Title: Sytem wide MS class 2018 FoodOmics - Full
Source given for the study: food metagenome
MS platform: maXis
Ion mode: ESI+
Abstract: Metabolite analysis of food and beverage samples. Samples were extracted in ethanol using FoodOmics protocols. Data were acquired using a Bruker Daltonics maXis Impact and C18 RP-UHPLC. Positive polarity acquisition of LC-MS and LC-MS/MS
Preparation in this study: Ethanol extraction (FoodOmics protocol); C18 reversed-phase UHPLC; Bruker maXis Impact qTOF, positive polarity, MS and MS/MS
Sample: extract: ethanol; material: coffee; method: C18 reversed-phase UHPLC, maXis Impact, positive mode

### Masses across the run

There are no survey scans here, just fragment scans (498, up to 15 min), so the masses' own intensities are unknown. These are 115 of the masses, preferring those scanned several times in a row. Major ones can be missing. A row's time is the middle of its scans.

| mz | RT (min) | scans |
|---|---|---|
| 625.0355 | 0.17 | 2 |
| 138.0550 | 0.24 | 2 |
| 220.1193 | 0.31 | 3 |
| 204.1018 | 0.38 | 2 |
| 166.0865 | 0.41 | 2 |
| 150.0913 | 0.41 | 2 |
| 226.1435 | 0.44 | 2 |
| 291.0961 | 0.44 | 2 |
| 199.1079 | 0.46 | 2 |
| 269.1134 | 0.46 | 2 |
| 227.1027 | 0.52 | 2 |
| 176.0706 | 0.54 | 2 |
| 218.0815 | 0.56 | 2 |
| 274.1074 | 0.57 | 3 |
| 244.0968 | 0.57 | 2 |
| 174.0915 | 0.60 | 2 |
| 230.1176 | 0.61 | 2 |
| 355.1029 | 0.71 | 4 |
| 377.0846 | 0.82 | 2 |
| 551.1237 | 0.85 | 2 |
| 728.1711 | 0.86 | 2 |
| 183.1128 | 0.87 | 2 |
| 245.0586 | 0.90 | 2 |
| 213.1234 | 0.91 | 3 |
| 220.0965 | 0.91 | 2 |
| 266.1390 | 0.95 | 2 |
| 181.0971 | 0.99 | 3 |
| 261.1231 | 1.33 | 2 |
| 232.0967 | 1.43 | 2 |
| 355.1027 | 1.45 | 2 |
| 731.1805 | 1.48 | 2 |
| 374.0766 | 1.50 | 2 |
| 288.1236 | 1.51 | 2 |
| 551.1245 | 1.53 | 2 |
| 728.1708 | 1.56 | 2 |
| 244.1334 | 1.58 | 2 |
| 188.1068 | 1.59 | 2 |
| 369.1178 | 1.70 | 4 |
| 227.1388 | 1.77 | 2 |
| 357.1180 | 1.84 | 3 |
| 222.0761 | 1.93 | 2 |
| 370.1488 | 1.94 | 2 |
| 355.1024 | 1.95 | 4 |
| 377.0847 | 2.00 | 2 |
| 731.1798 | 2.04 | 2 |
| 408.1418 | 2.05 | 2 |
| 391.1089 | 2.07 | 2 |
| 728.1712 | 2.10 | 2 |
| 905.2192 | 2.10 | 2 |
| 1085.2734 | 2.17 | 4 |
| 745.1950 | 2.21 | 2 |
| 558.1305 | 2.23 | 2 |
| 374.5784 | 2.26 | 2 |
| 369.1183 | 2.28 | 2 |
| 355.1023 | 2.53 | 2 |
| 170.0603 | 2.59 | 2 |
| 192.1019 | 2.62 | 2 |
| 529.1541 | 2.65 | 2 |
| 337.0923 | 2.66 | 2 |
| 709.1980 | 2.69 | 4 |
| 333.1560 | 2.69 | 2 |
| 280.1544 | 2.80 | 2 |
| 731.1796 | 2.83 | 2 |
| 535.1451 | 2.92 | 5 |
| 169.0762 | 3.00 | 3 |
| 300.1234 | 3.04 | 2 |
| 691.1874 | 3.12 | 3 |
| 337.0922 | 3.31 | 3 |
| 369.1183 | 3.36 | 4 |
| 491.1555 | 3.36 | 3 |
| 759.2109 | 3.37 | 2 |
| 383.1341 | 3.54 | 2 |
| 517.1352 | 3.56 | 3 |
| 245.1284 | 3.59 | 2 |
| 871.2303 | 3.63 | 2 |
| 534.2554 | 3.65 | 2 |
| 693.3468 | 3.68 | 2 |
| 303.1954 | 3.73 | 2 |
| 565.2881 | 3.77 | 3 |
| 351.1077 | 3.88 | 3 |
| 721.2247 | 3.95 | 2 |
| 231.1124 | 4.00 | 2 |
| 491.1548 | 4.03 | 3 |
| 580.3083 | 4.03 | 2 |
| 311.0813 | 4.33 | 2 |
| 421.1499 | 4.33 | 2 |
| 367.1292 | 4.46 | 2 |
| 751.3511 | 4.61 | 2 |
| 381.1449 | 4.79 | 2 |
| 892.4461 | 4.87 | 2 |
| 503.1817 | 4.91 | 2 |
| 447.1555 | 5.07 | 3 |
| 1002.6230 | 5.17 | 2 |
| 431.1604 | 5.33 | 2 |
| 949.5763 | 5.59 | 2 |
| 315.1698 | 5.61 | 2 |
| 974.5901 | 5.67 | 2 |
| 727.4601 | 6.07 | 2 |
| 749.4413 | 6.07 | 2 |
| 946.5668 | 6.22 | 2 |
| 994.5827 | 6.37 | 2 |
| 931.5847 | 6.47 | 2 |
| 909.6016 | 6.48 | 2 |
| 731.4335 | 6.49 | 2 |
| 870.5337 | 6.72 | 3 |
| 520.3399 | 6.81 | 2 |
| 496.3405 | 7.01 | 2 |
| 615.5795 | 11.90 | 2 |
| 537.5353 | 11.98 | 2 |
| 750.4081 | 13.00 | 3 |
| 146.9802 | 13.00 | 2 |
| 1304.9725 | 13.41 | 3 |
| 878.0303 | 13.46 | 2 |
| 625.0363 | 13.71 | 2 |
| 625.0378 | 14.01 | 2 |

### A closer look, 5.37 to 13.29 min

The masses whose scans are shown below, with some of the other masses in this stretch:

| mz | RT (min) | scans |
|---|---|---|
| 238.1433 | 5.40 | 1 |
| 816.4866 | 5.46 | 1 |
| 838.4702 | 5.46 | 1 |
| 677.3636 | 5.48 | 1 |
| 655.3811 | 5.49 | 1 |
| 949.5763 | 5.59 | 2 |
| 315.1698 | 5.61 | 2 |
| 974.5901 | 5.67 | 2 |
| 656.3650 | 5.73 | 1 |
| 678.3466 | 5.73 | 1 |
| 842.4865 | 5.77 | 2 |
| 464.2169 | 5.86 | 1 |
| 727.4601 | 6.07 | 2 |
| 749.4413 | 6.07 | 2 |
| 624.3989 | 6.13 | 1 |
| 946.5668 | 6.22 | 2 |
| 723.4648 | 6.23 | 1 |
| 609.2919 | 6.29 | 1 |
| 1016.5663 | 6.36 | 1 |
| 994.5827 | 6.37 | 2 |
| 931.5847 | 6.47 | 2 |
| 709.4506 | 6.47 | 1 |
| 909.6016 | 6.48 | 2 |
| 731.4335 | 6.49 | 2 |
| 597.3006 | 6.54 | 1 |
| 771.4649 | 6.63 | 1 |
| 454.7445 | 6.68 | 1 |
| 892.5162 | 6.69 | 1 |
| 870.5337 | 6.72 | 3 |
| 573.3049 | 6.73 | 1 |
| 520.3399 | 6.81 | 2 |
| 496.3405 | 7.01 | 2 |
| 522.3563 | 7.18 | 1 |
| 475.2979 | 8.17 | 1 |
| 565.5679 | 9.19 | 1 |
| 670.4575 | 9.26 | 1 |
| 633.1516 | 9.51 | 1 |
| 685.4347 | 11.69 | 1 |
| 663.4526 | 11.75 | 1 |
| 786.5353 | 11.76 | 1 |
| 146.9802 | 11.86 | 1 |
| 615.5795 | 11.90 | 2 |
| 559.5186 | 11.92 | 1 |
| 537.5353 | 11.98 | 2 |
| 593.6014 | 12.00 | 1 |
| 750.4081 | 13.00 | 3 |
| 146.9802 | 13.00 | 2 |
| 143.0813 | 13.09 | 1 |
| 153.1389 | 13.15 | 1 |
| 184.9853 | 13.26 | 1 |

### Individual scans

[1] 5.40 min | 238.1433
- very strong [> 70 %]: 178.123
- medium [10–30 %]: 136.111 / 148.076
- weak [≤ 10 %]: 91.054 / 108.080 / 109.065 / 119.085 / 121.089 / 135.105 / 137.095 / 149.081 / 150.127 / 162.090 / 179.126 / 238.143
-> C13H20NO3+; most likely C13H19NO3 as [M+H]+. No structure assigned. Confidence 0.86.
Peaks:
109.065 C7H9O+
119.085 C9H11+
136.111 C9H14N+
148.076 C9H10NO+ (loss of C4H10O2)
178.123 C11H16NO+ (loss of C2H4O2)
238.143 C13H20NO3+ (precursor)

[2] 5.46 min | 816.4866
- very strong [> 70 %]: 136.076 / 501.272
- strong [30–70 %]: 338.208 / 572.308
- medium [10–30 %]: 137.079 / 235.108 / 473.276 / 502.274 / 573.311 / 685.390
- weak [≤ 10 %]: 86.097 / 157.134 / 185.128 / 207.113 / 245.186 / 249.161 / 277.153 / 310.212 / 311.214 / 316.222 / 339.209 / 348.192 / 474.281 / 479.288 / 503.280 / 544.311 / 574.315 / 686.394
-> C41H66N7O10+; most likely C41H65N7O10 as [M+H]+. No structure assigned. Confidence 0.75.
Peaks:
86.097 C5H12N+
136.076 C8H10NO+
157.134 C8H17N2O+
185.128 C9H17N2O2+
207.113 C11H15N2O2+
235.108 C12H15N2O3+
245.186 C12H25N2O3+
249.161 C14H21N2O2+
310.212 C16H28N3O3+
338.208 C17H28N3O4+
501.272 C26H37N4O6+
572.308 C29H42N5O7+

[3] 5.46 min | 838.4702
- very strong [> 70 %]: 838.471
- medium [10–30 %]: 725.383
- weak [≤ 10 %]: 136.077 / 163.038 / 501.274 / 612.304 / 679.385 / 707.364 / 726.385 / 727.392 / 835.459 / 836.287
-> Comes out with scan 2, and the two masses fit one molecule, C41H65N7O10, as [M+H]+ there and [M+Na]+ here. So this ion is probably C41H65N7NaO10+.
Peaks:
612.304 C31H42N5O8+
725.383 C35H54N6NaO9+
727.392 C38H55N4O10+
838.471 C41H65N7NaO10+ (precursor)

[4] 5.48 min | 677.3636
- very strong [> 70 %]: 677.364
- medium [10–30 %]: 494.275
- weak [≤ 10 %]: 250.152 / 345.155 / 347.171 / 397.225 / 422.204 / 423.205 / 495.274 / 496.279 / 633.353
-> Tentative composition C34H50N6NaO7+. Confidence 0.67.
Peaks:
250.152 C11H21N3NaO2+
347.171 C17H23N4O4+
397.225 C25H30N2NaO+
677.364 C34H50N6NaO7+ (precursor)

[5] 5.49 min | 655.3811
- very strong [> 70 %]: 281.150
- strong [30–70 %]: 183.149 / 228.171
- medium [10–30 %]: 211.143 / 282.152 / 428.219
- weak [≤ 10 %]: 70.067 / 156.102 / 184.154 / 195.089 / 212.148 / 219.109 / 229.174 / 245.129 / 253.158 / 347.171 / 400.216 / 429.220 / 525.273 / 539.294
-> C34H51N6O7+; most likely C34H50N6O7 as [M+H]+. No structure assigned. Confidence 0.86.
Peaks:
156.102 C8H14NO2+
183.149 C10H19N2O+
228.171 C11H22N3O2+
245.129 C14H17N2O2+
281.150 C14H21N2O4+
347.171 C17H23N4O4+
428.219 C23H30N3O5+

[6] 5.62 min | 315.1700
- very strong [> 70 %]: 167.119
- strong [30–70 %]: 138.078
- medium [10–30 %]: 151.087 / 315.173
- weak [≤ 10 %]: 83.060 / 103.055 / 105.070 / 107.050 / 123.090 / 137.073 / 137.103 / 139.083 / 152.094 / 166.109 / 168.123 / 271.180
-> Tentative composition C18H23N2O3+. Confidence 0.59.
Peaks:
105.070 C8H9+
138.078 C7H10N2O+•
151.087 C8H11N2O+
167.119 C9H15N2O+
271.180 C17H23N2O+ (loss of CO2)
315.173 C18H23N2O3+ (precursor)

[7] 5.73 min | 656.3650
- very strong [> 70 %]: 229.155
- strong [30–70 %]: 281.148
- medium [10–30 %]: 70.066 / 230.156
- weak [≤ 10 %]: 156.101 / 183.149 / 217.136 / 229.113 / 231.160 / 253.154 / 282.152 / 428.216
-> Tentative composition C34H50N5O8+. Confidence 0.61.
Peaks:
229.155 C11H21N2O3+
281.148 C12H19N5O3+•

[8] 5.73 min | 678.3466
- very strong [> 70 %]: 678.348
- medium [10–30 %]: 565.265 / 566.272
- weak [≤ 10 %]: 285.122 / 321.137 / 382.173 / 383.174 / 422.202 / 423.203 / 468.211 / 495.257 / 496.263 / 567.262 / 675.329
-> Tentative composition C34H49N5NaO8+. Confidence 0.60.
Peaks:
495.257 C25H36N4NaO5+
496.263 C22H39N3NaO8+
678.348 C34H49N5NaO8+ (precursor)

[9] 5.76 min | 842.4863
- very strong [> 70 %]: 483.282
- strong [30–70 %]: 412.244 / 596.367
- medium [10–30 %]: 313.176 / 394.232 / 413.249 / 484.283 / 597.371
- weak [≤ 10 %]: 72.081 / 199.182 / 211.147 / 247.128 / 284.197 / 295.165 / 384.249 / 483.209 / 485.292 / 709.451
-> Tentative composition C39H68N7O13+. Confidence 0.67.
Peaks:
295.165 C15H23N2O4+
313.176 C15H25N2O5+
384.249 C19H34N3O5+
412.244 C20H34N3O6+
485.292 C18H41N6O9+

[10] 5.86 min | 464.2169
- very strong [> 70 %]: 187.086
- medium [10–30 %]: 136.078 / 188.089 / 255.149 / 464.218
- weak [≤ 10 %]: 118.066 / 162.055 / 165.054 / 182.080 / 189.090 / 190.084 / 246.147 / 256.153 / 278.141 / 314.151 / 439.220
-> C26H30N3O5+; most likely C26H29N3O5 as [M+H]+. No structure assigned. Confidence 0.71. Class: Carboxylic acids and derivatives.
Peaks:
162.055 C9H8NO2+
165.054 C9H9O3+
187.086 C11H11N2O+
255.149 C16H19N2O+
314.151 C17H20N3O3+
464.218 C26H30N3O5+ (precursor)

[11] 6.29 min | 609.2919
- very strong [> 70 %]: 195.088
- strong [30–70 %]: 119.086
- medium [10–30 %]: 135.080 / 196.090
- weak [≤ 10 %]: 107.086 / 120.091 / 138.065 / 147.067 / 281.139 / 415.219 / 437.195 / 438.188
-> Small ions: 135.080 C9H11O+, 119.086 C9H11+.

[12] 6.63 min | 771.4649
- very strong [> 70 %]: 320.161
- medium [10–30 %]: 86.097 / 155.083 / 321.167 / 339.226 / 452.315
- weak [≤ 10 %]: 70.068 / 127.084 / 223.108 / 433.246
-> Tentative composition C40H63N6O9+. Confidence 0.60.
Peaks:
86.097 C5H12N+
223.108 C11H15N2O3+
320.161 C16H22N3O4+

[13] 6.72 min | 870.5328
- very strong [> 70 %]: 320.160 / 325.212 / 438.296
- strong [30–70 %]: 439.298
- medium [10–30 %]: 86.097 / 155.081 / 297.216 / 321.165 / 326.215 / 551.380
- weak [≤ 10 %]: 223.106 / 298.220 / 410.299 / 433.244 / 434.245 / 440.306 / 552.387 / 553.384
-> Tentative composition C45H72N7O10+. Confidence 0.64.
Peaks:
86.097 C5H12N+
155.081 C7H11N2O2+
297.216 C14H27N5O2+•
320.160 C16H22N3O4+
325.212 C17H29N2O4+
438.296 C23H40N3O5+

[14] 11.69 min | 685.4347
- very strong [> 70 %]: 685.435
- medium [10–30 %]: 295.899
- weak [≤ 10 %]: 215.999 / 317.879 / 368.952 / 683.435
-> The ion is C42H63NaO4P+. Another ion of the same compound would help confirm this.

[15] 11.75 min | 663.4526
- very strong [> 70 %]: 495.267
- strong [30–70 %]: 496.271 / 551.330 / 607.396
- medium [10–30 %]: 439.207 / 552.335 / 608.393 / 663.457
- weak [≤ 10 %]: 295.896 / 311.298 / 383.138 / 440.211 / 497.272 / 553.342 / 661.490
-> Level 2: Tris(2,4-di-tert-butylphenyl)phosphate | C42H63O4P | [M+H]+ | CC(C)(C)c1ccc(OP(=O)(Oc2ccc(C(C)(C)C)cc2C(C)(C)C)Oc2ccc(C(C)(C)C)cc2C(C)(C)C)c(C(C)(C)C)c1.
Peaks:
495.267 C30H40O4P+
551.330 C34H48O4P+
663.457 C42H64O4P+ (precursor)

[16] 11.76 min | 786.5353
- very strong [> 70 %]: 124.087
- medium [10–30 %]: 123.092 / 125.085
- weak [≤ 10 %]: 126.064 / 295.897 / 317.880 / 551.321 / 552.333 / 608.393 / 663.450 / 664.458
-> Small ions: 124.087 C6H10N3+, 123.092 C7H11N2+.

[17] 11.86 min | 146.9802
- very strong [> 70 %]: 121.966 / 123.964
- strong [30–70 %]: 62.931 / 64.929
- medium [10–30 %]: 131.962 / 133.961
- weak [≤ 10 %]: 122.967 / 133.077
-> Likely inorganic or metal-containing ion. Confidence 0.80.

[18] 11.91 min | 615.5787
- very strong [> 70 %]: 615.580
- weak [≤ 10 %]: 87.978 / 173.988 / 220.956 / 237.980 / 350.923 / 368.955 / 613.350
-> Likely inorganic or metal-containing ion. Confidence 0.65.

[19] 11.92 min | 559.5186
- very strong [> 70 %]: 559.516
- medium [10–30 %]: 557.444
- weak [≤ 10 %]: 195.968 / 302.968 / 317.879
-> The ion is C34H68N2NaO2+. Another ion of the same compound would help confirm this.

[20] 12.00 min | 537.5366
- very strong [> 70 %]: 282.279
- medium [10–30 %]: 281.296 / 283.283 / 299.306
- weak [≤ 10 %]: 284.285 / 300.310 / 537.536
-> [M+H]+ of C34H68N2O2; a weak lead is N-[2-(hexadecanoylamino)ethyl]hexadecanamide, CCCCCCCCCCCCCCCC(=O)NCCNC(=O)CCCCCCCCCCCCCCC or something close to it. Confidence 0.68. Class: Fatty Acyls.
Peaks:
281.296 C18H37N2+
282.279 C18H36NO+
299.306 C18H39N2O+
537.536 C34H69N2O2+ (precursor)

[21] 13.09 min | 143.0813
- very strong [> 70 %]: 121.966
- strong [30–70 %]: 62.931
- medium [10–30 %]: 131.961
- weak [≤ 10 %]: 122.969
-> Tentative composition C6H11N2O2+. Much of the strong signal is not assigned to this ion.

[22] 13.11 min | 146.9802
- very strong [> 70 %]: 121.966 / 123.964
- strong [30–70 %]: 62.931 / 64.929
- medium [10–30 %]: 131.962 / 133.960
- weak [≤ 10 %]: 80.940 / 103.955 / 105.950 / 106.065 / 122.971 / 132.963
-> Likely inorganic or metal-containing ion. Confidence 0.80.

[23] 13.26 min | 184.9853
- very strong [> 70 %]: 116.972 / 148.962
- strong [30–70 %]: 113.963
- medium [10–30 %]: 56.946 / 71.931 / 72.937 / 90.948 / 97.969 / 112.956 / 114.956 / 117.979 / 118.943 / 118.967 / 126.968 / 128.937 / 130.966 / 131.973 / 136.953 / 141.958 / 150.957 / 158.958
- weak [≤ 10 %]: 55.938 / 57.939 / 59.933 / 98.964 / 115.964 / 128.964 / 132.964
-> Likely inorganic or metal-containing ion. Confidence 0.80.

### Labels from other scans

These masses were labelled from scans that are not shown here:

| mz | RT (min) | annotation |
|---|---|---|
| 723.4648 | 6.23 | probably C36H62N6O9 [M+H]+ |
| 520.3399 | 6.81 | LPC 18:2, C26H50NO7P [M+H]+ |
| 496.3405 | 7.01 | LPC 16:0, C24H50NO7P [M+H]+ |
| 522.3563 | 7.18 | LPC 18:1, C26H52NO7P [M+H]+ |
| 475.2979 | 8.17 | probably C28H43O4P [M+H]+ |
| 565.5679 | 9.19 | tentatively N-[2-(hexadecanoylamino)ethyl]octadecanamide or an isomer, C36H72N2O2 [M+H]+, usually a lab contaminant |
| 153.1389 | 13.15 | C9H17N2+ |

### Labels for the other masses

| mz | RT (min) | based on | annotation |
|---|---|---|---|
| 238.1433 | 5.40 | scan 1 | probably C13H19NO3 [M+H]+ |
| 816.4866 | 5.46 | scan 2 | probably C41H65N7O10 [M+H]+ |
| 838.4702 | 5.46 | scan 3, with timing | probably [M+Na]+ of the molecule that gives 816.4866 (C41H65N7O10) |
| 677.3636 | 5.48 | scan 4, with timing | probably [M+Na]+ of the molecule that gives 655.3811 (C34H50N6O7) |
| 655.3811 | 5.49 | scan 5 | probably C34H50N6O7 [M+H]+ |
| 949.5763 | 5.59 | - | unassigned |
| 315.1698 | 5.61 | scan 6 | tentatively C18H23N2O3+ |
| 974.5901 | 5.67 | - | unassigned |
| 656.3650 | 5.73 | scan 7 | tentatively C34H50N5O8+ |
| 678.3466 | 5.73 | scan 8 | tentatively C34H49N5NaO8+ |
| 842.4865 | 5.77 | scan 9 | tentatively C39H68N7O13+ |
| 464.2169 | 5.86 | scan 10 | probably C26H29N3O5 [M+H]+ |
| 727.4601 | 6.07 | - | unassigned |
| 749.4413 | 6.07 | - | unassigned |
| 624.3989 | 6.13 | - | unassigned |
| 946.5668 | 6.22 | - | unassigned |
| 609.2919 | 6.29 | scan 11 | unassigned |
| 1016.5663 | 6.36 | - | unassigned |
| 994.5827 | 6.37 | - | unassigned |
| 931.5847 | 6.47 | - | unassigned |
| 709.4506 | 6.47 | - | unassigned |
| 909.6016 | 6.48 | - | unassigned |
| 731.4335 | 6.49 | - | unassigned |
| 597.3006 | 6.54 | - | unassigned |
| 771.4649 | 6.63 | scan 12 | tentatively C40H63N6O9+ |
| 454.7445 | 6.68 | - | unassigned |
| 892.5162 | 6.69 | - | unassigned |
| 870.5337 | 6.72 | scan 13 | tentatively C45H72N7O10+ |
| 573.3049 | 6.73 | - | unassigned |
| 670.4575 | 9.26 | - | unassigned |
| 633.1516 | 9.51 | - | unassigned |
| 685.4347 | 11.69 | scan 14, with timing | probably [M+Na]+ of the molecule that gives 663.4526 (putatively Tris(2,4-di-tert-butylphenyl)phosphate), usually a lab contaminant |
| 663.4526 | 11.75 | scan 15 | putatively Tris(2,4-di-tert-butylphenyl)phosphate, C42H63O4P [M+H]+, usually a lab contaminant |
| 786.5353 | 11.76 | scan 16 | unassigned |
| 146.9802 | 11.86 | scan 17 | probably an inorganic or metal-containing ion |
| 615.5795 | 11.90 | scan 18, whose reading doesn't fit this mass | unassigned |
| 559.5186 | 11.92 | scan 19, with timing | probably [M+Na]+ of the molecule that gives 537.5353 (tentatively N-[2-(hexadecanoylamino)ethyl]hexadecanamide or an isomer), usually a lab contaminant |
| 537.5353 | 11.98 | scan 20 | tentatively N-[2-(hexadecanoylamino)ethyl]hexadecanamide or an isomer, C34H68N2O2 [M+H]+, usually a lab contaminant |
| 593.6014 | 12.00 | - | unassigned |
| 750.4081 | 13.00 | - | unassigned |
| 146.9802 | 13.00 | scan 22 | probably an inorganic or metal-containing ion |
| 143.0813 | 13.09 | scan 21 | tentatively C6H11N2O2+ (the spectrum may be mixed) |
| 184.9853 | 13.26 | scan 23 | probably an inorganic or metal-containing ion |

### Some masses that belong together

- At 5.46 min, 2 masses probably come from one molecule, C41H65N7O10: 816.4866 [M+H]+ and 838.4702 [M+Na]+.
- At 5.49 min, 2 masses probably come from one molecule, C34H50N6O7: 655.3811 [M+H]+ and 677.3636 [M+Na]+.
- At 11.75 min, 2 masses probably come from one molecule, putatively Tris(2,4-di-tert-butylphenyl)phosphate (C42H63O4P), usually a lab contaminant: 663.4526 [M+H]+ and 685.4347 [M+Na]+.
- At 11.98 min, 2 masses probably come from one molecule, tentatively N-[2-(hexadecanoylamino)ethyl]hexadecanamide or an isomer (C34H68N2O2), usually a lab contaminant: 537.5353 [M+H]+ and 559.5186 [M+Na]+.